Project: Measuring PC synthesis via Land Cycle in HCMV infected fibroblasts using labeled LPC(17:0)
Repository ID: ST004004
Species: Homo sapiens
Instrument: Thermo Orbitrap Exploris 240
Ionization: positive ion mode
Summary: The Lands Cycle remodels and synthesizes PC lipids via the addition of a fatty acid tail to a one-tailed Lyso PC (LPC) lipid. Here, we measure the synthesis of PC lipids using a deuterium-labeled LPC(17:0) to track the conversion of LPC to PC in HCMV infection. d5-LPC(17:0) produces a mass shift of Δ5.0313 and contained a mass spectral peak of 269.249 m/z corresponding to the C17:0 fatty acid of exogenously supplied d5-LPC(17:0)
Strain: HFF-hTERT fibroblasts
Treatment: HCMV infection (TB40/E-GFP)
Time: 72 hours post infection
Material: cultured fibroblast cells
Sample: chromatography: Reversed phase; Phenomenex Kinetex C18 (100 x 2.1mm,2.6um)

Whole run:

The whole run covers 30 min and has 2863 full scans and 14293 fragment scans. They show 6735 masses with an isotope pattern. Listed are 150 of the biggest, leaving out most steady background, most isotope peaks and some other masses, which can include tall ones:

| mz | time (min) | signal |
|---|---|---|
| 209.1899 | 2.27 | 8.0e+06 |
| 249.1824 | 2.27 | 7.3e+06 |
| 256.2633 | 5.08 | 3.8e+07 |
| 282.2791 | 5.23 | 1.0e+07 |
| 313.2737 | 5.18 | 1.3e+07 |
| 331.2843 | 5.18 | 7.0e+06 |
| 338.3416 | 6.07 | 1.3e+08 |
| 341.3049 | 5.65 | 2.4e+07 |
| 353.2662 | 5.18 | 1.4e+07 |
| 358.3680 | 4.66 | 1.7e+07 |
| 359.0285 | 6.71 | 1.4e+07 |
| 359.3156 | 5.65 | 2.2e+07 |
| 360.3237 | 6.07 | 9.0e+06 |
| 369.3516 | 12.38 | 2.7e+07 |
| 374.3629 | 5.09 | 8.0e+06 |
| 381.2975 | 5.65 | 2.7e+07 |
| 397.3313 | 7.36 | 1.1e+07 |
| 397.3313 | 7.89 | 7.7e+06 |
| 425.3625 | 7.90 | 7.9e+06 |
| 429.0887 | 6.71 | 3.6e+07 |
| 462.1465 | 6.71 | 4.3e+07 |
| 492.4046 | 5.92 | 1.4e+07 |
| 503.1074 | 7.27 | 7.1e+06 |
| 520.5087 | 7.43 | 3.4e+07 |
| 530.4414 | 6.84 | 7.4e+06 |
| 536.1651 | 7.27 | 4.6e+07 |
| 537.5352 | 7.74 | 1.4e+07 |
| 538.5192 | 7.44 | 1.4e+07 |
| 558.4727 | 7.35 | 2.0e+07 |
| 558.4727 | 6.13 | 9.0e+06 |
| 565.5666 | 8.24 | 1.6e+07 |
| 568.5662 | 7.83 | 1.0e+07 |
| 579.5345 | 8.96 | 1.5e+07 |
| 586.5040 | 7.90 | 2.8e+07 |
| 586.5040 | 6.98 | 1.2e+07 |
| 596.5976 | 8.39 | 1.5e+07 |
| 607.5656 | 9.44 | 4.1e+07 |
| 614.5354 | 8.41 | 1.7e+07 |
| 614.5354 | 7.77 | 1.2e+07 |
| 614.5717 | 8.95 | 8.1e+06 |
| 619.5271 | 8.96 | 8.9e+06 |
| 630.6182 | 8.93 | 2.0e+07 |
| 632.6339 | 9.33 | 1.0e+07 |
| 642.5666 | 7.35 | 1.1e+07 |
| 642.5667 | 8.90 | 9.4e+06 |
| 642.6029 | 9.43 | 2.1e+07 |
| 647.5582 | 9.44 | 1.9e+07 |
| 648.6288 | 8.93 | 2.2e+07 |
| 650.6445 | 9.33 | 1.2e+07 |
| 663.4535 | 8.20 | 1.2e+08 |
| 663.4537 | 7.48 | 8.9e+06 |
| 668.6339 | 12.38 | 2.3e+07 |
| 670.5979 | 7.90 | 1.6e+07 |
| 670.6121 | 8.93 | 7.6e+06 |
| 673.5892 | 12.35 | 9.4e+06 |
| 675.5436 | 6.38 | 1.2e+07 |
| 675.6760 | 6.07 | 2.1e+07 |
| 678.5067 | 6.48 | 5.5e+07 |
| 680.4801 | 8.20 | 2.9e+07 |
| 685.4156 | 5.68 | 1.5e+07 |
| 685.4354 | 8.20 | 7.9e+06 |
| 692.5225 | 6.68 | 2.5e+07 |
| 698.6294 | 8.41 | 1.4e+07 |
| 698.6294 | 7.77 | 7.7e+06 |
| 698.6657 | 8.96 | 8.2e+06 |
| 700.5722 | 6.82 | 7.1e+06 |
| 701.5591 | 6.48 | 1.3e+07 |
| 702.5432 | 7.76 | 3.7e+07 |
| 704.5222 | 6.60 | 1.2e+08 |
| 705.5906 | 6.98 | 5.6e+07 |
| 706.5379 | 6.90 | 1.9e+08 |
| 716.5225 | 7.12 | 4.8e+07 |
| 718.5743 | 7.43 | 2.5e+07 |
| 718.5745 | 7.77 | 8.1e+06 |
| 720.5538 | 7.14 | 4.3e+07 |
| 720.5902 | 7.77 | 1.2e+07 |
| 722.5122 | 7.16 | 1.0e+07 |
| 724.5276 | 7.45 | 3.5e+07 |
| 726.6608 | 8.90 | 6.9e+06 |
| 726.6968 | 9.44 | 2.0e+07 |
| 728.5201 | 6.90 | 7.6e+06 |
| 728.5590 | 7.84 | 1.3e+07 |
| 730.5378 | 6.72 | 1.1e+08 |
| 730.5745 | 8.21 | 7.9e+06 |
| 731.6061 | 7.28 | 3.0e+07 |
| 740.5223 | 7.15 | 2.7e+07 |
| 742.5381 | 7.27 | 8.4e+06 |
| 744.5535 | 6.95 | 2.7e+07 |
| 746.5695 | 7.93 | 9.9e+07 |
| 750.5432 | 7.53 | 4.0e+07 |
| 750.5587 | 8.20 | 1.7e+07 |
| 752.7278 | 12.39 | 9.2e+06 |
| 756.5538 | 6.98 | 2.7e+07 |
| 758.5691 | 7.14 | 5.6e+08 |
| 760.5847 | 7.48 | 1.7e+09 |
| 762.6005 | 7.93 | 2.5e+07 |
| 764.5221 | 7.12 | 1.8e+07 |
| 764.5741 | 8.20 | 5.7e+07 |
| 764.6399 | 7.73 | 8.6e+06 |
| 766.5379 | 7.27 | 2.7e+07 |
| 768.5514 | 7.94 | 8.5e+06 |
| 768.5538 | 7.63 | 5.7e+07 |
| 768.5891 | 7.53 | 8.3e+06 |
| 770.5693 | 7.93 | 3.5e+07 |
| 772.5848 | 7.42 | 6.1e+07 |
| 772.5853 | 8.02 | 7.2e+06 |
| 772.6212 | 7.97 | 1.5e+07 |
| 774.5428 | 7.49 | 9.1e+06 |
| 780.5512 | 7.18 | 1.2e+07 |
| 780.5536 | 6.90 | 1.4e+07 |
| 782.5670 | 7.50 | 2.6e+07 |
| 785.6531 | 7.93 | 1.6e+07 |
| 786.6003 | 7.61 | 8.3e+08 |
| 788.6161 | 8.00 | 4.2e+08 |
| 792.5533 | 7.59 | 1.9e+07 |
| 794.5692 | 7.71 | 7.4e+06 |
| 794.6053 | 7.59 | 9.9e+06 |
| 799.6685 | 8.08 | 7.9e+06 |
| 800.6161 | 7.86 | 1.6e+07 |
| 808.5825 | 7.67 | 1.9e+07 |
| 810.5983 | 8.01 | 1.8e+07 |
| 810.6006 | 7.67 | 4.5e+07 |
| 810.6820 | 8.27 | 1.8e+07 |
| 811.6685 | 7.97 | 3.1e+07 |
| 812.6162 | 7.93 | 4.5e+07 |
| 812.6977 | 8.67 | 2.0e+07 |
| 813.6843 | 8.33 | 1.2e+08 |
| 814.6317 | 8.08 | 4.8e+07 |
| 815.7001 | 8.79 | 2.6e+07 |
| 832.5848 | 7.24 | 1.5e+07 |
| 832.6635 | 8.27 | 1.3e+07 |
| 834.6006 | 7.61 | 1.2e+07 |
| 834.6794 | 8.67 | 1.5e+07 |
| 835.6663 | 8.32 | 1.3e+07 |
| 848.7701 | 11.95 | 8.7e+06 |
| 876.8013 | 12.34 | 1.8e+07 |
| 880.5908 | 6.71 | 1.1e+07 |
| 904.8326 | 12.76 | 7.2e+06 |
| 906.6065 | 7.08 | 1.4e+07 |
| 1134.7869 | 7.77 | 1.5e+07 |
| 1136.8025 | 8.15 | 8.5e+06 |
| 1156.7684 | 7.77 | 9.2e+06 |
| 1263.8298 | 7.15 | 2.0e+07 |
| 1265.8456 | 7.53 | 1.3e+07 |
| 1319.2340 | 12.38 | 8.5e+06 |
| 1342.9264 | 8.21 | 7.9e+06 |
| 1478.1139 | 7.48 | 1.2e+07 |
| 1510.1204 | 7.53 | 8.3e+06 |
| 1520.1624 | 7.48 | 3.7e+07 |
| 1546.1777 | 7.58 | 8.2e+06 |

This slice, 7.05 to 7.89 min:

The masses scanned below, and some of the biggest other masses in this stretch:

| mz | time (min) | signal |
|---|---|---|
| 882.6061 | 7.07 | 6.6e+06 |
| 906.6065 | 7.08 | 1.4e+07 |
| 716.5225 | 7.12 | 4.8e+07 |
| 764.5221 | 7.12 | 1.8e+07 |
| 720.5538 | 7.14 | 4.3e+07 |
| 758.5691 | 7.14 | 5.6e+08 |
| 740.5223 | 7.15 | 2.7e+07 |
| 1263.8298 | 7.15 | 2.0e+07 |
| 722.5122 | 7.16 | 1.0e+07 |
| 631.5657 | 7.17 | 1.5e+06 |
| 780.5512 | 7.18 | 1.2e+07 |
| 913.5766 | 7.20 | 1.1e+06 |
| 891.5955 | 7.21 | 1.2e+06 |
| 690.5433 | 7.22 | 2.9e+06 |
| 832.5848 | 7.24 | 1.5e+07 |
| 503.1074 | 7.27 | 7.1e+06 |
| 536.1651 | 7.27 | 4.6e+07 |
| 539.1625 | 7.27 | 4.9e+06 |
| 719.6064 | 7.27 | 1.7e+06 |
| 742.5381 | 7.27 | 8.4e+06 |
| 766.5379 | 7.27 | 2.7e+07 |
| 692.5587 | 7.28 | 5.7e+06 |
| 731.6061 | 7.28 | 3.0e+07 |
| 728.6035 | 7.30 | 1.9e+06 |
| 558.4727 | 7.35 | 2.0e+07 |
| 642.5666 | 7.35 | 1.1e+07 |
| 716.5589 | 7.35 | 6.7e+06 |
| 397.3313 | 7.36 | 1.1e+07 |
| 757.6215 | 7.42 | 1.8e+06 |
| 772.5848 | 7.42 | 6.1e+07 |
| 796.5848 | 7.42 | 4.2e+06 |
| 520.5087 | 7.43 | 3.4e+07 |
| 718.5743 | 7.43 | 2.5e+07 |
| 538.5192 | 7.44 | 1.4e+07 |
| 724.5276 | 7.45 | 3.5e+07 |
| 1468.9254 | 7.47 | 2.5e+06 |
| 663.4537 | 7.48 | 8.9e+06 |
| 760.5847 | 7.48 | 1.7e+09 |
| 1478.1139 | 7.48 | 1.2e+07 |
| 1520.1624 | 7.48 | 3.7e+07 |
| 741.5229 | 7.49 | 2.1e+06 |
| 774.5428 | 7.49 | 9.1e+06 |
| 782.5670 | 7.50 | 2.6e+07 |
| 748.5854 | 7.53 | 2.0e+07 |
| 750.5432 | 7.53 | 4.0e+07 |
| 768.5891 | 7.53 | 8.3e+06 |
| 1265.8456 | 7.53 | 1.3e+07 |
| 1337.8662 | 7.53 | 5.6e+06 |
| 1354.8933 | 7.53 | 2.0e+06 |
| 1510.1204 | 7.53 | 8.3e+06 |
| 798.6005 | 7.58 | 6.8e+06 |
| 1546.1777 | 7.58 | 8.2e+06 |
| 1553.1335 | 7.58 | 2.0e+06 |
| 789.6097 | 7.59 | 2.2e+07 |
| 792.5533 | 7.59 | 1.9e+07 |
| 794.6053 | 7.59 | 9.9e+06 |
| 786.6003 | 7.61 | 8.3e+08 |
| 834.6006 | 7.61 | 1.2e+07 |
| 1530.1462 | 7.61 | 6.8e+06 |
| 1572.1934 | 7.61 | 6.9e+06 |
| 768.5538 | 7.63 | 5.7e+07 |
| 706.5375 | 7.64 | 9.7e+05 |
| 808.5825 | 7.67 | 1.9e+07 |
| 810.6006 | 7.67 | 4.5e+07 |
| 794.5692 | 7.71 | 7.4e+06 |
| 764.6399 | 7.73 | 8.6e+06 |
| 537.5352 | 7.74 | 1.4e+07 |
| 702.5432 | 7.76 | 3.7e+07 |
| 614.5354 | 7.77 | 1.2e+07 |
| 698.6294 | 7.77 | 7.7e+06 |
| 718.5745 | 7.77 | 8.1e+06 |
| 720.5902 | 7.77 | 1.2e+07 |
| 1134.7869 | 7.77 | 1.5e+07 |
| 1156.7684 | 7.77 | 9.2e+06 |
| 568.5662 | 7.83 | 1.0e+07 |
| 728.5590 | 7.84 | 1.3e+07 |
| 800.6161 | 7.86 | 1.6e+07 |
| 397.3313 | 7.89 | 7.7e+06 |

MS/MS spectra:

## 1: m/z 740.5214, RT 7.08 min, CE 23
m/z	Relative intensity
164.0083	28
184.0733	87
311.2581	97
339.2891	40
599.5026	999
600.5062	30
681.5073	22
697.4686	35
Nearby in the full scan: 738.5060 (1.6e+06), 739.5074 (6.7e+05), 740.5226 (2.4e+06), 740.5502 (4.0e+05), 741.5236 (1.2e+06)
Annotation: The ion is C41H75NO8P+. Confidence 1.00. Class: Glycerophospholipids.
Assigned peaks: m/z 599.5026 C39H67O4+ | m/z 311.2581 C19H35O3+ | m/z 184.0733 C5H15NO4P+

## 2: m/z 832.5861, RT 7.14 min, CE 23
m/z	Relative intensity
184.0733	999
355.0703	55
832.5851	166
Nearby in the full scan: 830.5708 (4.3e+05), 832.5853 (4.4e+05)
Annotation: [M+H]+ of PC 40:7, C48H82NO8P (rule-based lipid annotation).
Assigned peaks: m/z 832.5851 C48H83NO8P+ (precursor) | m/z 184.0733 C5H15NO4P+

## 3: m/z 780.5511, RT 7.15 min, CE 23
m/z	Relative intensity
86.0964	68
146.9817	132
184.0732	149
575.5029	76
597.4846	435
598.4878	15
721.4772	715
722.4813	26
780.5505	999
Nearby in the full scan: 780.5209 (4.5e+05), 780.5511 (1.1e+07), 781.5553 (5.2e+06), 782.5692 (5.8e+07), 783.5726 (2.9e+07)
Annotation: The ion is C42H80NNaO8P+. Confidence 0.99. Class: Glycerophospholipids.
Assigned peaks: m/z 780.5505 C42H80NNaO8P+ (precursor) | m/z 721.4772 C39H71NaO8P+ (loss of C3H9N) | m/z 575.5029 C37H67O4+ | m/z 146.9817 C2H5NaO4P+ | m/z 86.0964 C5H12N+

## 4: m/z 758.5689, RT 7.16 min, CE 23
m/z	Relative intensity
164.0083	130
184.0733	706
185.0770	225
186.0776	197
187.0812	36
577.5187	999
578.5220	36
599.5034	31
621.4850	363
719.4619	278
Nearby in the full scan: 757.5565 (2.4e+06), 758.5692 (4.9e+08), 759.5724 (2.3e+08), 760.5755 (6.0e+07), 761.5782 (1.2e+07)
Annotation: [M+H]+ of PC 34:2, C42H80NO8P (rule-based lipid annotation). Sum composition; the individual chains are not resolved.
Assigned peaks: m/z 621.4850 C34H70O7P+ | m/z 577.5187 C37H69O4+ | m/z 184.0733 C5H15NO4P+

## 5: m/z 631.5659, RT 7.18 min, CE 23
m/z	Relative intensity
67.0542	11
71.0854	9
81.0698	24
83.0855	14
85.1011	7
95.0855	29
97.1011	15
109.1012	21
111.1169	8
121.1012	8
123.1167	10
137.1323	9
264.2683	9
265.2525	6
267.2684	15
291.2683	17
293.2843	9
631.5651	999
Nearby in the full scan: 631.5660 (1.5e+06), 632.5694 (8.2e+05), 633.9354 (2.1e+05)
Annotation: The ion is C41H75O4+. Confidence 0.95.
Assigned peaks: m/z 631.5651 C41H75O4+ (precursor) | m/z 293.2843 C20H37O+ | m/z 291.2683 C20H35O+ | m/z 267.2684 C18H35O+ | m/z 265.2525 C18H33O+ | m/z 137.1323 C10H17+ | m/z 123.1167 C9H15+ | m/z 121.1012 C9H13+ | m/z 111.1169 C8H15+ | m/z 109.1012 C8H13+ | m/z 97.1011 C7H13+ | m/z 95.0855 C7H11+ | m/z 85.1011 C6H13+ | m/z 83.0855 C6H11+ | m/z 81.0698 C6H9+ | m/z 71.0854 C5H11+ | m/z 67.0542 C5H7+

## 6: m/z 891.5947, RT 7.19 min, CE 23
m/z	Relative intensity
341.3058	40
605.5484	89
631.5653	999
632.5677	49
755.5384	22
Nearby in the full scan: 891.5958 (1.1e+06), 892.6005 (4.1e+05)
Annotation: Ion C47H88O13P+, likely [M+H]+ of C47H87O13P; structure open. Confidence 0.99. Class: Glycerophospholipids.
Assigned peaks: m/z 631.5653 C41H75O4+ | m/z 605.5484 C39H73O4+ | m/z 341.3058 C21H41O3+

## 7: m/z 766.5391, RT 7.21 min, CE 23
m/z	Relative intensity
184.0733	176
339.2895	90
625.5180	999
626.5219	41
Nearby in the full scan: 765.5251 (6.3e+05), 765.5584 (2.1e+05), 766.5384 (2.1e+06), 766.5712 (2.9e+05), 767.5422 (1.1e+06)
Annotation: The ion is C43H77NO8P+. Confidence 1.00. Class: Glycerophospholipids.
Assigned peaks: m/z 625.5180 C41H69O4+ | m/z 339.2895 C21H39O3+ | m/z 184.0733 C5H15NO4P+

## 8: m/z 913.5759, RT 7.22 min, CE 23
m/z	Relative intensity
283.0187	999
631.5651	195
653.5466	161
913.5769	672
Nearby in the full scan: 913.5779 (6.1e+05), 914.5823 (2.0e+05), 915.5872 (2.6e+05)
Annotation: Comes out with scan 6, and the two masses fit one molecule, C47H87O13P, as [M+H]+ there and [M+Na]+ here. [M+Na]+ of PI 38:2, C47H87O13P. Another ion of the same compound would help confirm this. Confidence 0.92.
Assigned peaks: m/z 913.5769 C47H87NaO13P+ (precursor) | m/z 283.0187 C6H13NaO9P+

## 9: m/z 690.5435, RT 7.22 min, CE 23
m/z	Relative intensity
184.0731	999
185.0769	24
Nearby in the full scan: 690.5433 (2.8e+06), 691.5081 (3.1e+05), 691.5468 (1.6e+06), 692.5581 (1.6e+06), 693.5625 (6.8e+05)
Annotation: The ion is C38H77NO7P+. Confidence 0.99. Class: Glycerophospholipids.
Assigned peaks: m/z 184.0731 C5H15NO4P+

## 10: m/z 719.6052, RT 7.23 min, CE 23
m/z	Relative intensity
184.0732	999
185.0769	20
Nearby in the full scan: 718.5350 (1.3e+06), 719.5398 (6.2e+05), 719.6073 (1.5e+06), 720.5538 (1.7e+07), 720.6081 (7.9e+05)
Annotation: Ion C40H84N2O6P+, likely [M+H]+ of C40H83N2O6P; structure open. Confidence 0.99. Class: Sphingolipids.
Assigned peaks: m/z 184.0732 C5H15NO4P+

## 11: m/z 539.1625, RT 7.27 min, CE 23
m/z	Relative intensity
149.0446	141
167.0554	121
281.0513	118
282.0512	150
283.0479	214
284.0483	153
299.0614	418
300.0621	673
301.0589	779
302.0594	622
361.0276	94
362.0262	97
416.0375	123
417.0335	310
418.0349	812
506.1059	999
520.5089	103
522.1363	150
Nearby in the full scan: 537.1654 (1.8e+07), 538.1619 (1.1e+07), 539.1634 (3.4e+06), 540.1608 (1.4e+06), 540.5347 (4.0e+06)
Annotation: Mass differences fit NH3 to 522.1363. No formula scored well. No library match.

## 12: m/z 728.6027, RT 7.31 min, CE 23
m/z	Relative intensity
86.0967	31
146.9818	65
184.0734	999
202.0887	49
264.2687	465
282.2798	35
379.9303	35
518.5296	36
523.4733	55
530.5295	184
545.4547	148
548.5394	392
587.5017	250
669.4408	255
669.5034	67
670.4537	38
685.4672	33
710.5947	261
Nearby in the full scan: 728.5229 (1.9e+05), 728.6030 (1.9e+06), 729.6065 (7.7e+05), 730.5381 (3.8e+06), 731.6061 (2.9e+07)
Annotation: [M+H]+ of HexCer 18:1;O2/18:0, C42H81NO8 (rule-based lipid annotation). Double-bond positions are not determined.
Assigned peaks: m/z 710.5947 C42H80NO7+ (loss of H2O) | m/z 548.5394 C36H70NO2+ | m/z 530.5295 C36H68NO+ | m/z 523.4733 C33H63O4+ | m/z 264.2687 C18H34N+

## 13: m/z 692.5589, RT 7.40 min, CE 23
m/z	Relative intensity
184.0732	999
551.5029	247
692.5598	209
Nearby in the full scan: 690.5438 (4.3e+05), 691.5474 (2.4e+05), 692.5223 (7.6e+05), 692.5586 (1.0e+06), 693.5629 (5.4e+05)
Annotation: Ion C38H79NO7P+, likely [M+H]+ of C38H78NO7P; structure open. Confidence 0.98. Class: Glycerophospholipids.
Assigned peaks: m/z 692.5598 C38H79NO7P+ (precursor) | m/z 551.5029 C35H67O4+ | m/z 184.0732 C5H15NO4P+

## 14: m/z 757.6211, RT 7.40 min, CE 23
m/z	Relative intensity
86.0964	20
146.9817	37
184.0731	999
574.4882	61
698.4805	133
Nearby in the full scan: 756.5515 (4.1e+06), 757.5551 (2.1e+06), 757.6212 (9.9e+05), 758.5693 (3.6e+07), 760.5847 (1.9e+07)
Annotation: [M+H]+ of SM 38:2;O2, C43H85N2O6P. Confidence 0.99.
Assigned peaks: m/z 184.0731 C5H15NO4P+

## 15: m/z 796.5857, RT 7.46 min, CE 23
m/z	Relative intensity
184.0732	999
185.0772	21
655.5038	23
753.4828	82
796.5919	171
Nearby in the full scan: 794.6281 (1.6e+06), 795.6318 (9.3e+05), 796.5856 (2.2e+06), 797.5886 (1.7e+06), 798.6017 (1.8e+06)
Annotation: The ion is C45H83NO8P+. Confidence 0.95. Class: Glycerophospholipids.
Assigned peaks: m/z 796.5919 C45H83NO8P+ (precursor) | m/z 184.0732 C5H15NO4P+

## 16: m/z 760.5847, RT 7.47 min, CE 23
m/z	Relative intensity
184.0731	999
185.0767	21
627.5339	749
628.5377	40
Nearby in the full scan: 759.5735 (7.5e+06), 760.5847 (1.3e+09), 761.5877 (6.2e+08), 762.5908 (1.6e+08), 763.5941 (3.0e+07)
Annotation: [M+H]+ of PC 34:1, C42H82NO8P (rule-based lipid annotation). Sum composition; the individual chains are not resolved.
Assigned peaks: m/z 627.5339 C41H71O4+ | m/z 184.0731 C5H15NO4P+

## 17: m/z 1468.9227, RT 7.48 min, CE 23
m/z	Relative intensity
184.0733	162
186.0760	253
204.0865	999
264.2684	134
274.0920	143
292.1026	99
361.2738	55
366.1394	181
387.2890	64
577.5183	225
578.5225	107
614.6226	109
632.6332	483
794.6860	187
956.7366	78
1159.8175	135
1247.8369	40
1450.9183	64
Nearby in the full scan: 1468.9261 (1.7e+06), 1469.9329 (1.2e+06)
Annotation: [M+H]+ of C73H133N3O26; a weak lead is GM2 d18:1/24:0, CCCCCCCCCCCCCC=CC(O)C(COC1OC(CO)C(OC2OC(CO)C(OC3OC(CO)C(O)C(O)C3NC(C)=O)C(OC3(C(=O)O)CC(O)C(NC(C)=O)C(C(O)C(O)CO)O3)C2O)C(O)C1O)NC(=O)CCCCCCCCCCCCCCCCCCCCCCC or something close to it. Confidence 0.52. Class: Sphingolipids.
Assigned peaks: m/z 1159.8175 C62H115N2O17+ | m/z 387.2890 C25H39O3+ | m/z 366.1394 C14H24NO10+ | m/z 361.2738 C23H37O3+ | m/z 292.1026 C11H18NO8+ | m/z 274.0920 C11H16NO7+ | m/z 264.2684 C18H34N+ | m/z 204.0865 C8H14NO5+ | m/z 186.0760 C8H12NO4+
Candidates for C73H133N3O26 [M+H]+, with the chance of each: GM2 d18:1/24:0, CCCCCCCCCCCCCC=CC(O)C(COC1OC(CO)C(OC2OC(CO)C(OC3OC(CO)C(O)C(O)C3NC(C)=O)C(OC3(C(=O)O)CC(O)C(NC(C)=O)C(C(O)C(O)CO)O3)C2O)C(O)C1O)NC(=O)CCCCCCCCCCCCCCCCCCCCCCC (0.37) | other (0.63)

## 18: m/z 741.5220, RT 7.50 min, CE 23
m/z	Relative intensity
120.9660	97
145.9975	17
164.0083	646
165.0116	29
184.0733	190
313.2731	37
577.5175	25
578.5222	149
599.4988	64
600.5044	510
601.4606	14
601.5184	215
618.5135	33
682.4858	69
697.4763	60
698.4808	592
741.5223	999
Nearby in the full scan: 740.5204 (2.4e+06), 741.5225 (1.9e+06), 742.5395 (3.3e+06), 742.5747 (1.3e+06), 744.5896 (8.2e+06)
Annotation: Tentative composition C39H76NNaO8P+. The selected precursor is its M+1 isotope peak.

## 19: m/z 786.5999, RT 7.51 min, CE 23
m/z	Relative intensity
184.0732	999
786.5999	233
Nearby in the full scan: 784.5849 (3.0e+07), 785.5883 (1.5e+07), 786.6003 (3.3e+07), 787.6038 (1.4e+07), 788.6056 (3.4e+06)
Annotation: Tentative composition C44H85NO8P+. Confidence 0.84. Class: Glycerophospholipids.
Assigned peaks: m/z 786.5999 C44H85NO8P+ (precursor) | m/z 184.0732 C5H15NO4P+

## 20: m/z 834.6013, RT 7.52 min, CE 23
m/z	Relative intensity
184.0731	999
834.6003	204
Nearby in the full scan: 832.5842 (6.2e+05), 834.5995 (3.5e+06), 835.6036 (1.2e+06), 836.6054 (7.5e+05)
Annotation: Ion C48H85NO8P+, likely [M+H]+ of C48H84NO8P; structure open. Confidence 0.82. Class: Glycerophospholipids.
Assigned peaks: m/z 834.6003 C48H85NO8P+ (precursor) | m/z 184.0731 C5H15NO4P+

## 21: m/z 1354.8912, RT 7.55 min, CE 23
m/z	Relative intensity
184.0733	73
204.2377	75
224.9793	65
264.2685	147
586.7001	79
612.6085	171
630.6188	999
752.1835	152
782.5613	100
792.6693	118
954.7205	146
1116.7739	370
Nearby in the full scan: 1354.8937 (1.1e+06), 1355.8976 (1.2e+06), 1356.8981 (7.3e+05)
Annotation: The ion is C68H128N3O23+. Another ion of the same compound would help confirm this. Some main peaks are unassigned, so the spectrum may be mixed.

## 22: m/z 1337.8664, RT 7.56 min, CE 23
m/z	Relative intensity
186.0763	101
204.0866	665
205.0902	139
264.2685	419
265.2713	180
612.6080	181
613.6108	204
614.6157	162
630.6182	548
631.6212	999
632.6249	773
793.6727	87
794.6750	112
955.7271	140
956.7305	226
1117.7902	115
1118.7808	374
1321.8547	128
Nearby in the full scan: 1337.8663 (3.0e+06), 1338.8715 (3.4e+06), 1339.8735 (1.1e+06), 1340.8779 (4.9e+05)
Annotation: The ion is C68H125N2O23+. Some main peaks are unassigned, so the spectrum may be mixed.

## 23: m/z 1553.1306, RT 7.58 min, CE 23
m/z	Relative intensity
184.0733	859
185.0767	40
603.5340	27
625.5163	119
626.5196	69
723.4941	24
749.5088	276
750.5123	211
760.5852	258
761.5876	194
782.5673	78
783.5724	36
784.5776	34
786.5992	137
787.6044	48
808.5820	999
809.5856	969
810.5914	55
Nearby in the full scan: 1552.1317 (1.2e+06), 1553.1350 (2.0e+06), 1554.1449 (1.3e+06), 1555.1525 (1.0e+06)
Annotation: Tentative composition C86H160N3O16P2+. Another ion of the same compound would help confirm this. Some main peaks are unassigned, so the spectrum may be mixed.

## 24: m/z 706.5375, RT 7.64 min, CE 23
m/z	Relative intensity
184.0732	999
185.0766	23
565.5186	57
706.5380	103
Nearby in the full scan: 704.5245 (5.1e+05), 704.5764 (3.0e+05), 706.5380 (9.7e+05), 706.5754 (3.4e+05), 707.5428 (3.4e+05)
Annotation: The ion is C38H77NO8P+. Confidence 1.00. Class: Glycerophospholipids.
Assigned peaks: m/z 706.5380 C38H77NO8P+ (precursor) | m/z 565.5186 C36H69O4+ | m/z 184.0732 C5H15NO4P+

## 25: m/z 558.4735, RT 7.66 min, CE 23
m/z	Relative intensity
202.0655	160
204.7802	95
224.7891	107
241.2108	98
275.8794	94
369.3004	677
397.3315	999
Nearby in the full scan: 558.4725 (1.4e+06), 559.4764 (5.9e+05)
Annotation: Tentative composition C32H64NO6+.
Assigned peaks: m/z 397.3315 C24H45O4+ | m/z 369.3004 C22H41O4+

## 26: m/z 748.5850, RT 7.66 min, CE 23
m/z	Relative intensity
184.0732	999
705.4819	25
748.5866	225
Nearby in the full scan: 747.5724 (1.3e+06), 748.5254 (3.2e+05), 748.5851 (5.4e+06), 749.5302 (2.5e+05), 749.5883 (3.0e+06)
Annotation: Ion C41H83NO8P+, likely [M+H]+ of C41H82NO8P; structure open. Confidence 0.97. Class: Glycerophospholipids.
Assigned peaks: m/z 748.5866 C41H83NO8P+ (precursor) | m/z 184.0732 C5H15NO4P+

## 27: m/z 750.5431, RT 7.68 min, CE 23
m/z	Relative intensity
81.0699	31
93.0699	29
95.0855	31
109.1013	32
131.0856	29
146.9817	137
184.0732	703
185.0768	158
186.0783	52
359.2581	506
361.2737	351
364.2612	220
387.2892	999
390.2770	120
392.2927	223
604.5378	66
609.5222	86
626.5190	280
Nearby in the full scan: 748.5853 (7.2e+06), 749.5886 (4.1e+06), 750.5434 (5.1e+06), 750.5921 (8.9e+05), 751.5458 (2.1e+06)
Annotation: The ion is C43H77NO7P+. Confidence 0.99. Class: Glycerophospholipids.
Assigned peaks: m/z 392.2927 C20H43NO4P+ | m/z 390.2770 C20H41NO4P+ | m/z 387.2892 C25H39O3+ | m/z 364.2612 C18H39NO4P+ | m/z 361.2737 C23H37O3+ | m/z 359.2581 C23H35O3+ | m/z 184.0732 C5H15NO4P+

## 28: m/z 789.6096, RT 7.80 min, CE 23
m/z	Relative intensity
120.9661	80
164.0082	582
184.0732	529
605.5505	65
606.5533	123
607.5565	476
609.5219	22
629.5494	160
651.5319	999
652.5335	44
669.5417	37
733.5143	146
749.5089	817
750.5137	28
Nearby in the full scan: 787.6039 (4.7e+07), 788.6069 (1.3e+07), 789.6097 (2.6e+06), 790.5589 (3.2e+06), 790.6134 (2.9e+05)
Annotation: Tentative composition C43H86N2O8P+.
Assigned peaks: m/z 629.5494 C41H73O4+ | m/z 605.5505 C39H73O4+ | m/z 184.0732 C5H15NO4P+

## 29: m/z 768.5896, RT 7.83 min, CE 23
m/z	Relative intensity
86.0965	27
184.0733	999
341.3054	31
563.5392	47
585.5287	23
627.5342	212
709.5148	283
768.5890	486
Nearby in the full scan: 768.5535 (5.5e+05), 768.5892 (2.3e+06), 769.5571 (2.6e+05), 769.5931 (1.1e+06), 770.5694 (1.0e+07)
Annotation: Tentative composition C44H83NO7P+. Confidence 0.82. Class: Glycerophospholipids. A better scan would help confirm this.
Assigned peaks: m/z 768.5890 C44H83NO7P+ (precursor) | m/z 709.5148 C41H74O7P+ (loss of C3H9N) | m/z 627.5342 C41H71O4+ | m/z 563.5392 C37H71O3+ | m/z 184.0733 C5H15NO4P+

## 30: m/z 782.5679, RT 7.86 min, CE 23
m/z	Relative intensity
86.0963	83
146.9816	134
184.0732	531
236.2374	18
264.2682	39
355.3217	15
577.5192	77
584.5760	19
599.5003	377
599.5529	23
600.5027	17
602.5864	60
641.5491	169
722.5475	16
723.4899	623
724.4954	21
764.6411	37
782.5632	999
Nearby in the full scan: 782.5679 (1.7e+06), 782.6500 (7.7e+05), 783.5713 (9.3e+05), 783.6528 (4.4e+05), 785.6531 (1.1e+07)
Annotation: This mass peaks at the same time as that of scan 16, and the two masses fit one molecule, C42H82NO8P, as [M+H]+ there and [M+Na]+ here. That would make the ion C42H82NNaO8P+.
Assigned peaks: m/z 782.5632 C42H82NNaO8P+ (precursor) | m/z 641.5491 C40H74NaO4+ | m/z 602.5864 C40H76NO2+ | m/z 599.5003 C37H68NaO4+ | m/z 577.5192 C37H69O4+ | m/z 264.2682 C18H34N+ | m/z 146.9816 C2H5NaO4P+ | m/z 86.0963 C5H12N+

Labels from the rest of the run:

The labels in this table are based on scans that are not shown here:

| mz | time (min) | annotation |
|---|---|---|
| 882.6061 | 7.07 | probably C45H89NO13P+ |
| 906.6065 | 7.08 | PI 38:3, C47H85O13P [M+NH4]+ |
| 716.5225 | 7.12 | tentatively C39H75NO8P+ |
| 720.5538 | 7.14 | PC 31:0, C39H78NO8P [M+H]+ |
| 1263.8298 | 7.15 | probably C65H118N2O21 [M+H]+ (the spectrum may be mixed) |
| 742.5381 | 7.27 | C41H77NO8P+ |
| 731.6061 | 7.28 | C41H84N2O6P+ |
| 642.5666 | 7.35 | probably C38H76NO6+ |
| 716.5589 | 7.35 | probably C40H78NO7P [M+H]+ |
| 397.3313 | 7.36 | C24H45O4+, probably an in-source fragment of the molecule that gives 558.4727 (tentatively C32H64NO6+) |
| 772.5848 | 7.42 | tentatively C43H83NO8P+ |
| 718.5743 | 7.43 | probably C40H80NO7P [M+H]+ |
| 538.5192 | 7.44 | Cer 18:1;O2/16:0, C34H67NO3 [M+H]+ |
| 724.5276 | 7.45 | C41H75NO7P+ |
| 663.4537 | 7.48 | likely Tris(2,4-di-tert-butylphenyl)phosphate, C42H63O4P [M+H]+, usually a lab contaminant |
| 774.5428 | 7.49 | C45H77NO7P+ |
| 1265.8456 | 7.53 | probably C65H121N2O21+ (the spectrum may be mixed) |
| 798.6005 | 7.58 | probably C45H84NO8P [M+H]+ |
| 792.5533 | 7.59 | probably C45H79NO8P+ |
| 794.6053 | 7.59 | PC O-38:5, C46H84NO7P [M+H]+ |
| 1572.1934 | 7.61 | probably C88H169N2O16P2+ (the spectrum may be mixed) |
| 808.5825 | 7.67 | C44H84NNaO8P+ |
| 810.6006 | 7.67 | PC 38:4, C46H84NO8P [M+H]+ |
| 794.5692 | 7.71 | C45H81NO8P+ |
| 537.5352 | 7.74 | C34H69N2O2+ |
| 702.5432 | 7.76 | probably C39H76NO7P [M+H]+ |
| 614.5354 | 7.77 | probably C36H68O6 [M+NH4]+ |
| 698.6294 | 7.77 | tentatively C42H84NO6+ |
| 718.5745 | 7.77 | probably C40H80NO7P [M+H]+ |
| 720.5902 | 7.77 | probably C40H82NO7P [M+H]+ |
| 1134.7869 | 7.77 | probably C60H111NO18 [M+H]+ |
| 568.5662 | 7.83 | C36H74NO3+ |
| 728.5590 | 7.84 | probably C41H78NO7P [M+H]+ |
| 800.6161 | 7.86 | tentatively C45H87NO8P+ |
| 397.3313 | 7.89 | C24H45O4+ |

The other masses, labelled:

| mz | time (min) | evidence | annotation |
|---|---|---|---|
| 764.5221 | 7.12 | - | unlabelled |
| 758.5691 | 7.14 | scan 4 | PC 34:2, C42H80NO8P [M+H]+ |
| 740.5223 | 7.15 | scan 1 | C41H75NO8P+ |
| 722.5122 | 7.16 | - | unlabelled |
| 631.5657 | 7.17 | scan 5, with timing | C41H75O4+, probably an in-source fragment of the molecule that gives 913.5766 (likely PI 38:2) |
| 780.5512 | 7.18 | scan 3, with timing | probably [M+Na]+ of the molecule that gives 758.5691 (PC 34:2) |
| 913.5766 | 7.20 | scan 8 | likely PI 38:2, C47H87O13P [M+Na]+ |
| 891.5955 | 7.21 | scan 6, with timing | probably [M+H]+ of the molecule that gives 913.5766 (likely PI 38:2) |
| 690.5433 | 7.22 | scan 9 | C38H77NO7P+ |
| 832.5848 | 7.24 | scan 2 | PC 40:7, C48H82NO8P [M+H]+ |
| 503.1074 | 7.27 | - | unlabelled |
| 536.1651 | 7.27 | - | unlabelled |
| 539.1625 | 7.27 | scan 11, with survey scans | probably an isotope peak of 536.1651 |
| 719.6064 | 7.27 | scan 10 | probably C40H83N2O6P [M+H]+ |
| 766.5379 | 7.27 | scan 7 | C43H77NO8P+ |
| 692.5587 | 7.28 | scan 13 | probably C38H78NO7P [M+H]+ |
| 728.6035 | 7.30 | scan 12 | HexCer 18:1;O2/18:0, C42H81NO8 [M+H]+ |
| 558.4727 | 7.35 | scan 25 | tentatively C32H64NO6+ |
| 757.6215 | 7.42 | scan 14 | SM 38:2;O2, C43H85N2O6P [M+H]+ |
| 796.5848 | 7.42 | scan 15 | C45H83NO8P+ |
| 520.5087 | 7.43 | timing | probably [M+H-H2O]+ of the molecule that gives 538.5192 (Cer 18:1;O2/16:0) |
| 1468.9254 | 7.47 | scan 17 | tentatively GM2 d18:1/24:0 or an isomer, C73H133N3O26 [M+H]+ |
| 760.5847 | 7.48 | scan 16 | PC 34:1, C42H82NO8P [M+H]+ |
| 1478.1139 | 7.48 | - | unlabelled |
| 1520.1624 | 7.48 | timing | probably [2M+H]+ of the molecule that gives 760.5847 (PC 34:1) |
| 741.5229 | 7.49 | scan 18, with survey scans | probably an isotope peak of 740.5203 |
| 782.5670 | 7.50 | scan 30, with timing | probably [M+Na]+ of the molecule that gives 760.5847 (PC 34:1) |
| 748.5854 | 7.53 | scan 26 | probably C41H82NO8P [M+H]+ |
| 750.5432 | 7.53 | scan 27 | C43H77NO7P+ |
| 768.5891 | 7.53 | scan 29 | tentatively C44H83NO7P+ |
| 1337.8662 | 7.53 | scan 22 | probably C68H125N2O23+ (the spectrum may be mixed) |
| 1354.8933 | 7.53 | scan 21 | probably C68H128N3O23+ (the spectrum may be mixed) |
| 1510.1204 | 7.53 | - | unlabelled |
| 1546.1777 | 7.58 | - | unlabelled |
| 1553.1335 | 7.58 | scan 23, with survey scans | probably an isotope peak of 1552.1296, and not the ion that its scan alone suggests |
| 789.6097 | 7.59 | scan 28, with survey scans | probably an isotope peak of 786.6003, and not the ion that its scan alone suggests |
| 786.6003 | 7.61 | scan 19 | tentatively C44H85NO8P+ |
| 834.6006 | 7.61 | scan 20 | probably C48H84NO8P [M+H]+ |
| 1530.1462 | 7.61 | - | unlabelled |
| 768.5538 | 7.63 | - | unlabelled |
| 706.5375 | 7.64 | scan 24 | C38H77NO8P+ |
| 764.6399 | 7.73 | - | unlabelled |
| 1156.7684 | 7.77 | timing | probably [M+Na]+ of the molecule that gives 1134.7869 (C60H111NO18) |

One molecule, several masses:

- At 7.14 min, 2 masses probably come from one molecule, PC 34:2 (C42H80NO8P): 758.5691 [M+H]+ and 780.5512 [M+Na]+.
- At 7.20 min, 3 masses probably come from one molecule, likely PI 38:2 (C47H87O13P): 913.5766 [M+Na]+, 891.5955 [M+H]+ and 631.5657 fragment.
- At 7.44 min, 2 masses probably come from one molecule, Cer 18:1;O2/16:0 (C34H67NO3): 538.5192 [M+H]+ and 520.5087 [M+H-H2O]+.
- At 7.48 min, 3 masses probably come from one molecule, PC 34:1 (C42H82NO8P): 760.5847 [M+H]+, 782.5670 [M+Na]+ and 1520.1624 [2M+H]+.
- At 7.77 min, 2 masses probably come from one molecule, C60H111NO18: 1134.7869 [M+H]+ and 1156.7684 [M+Na]+.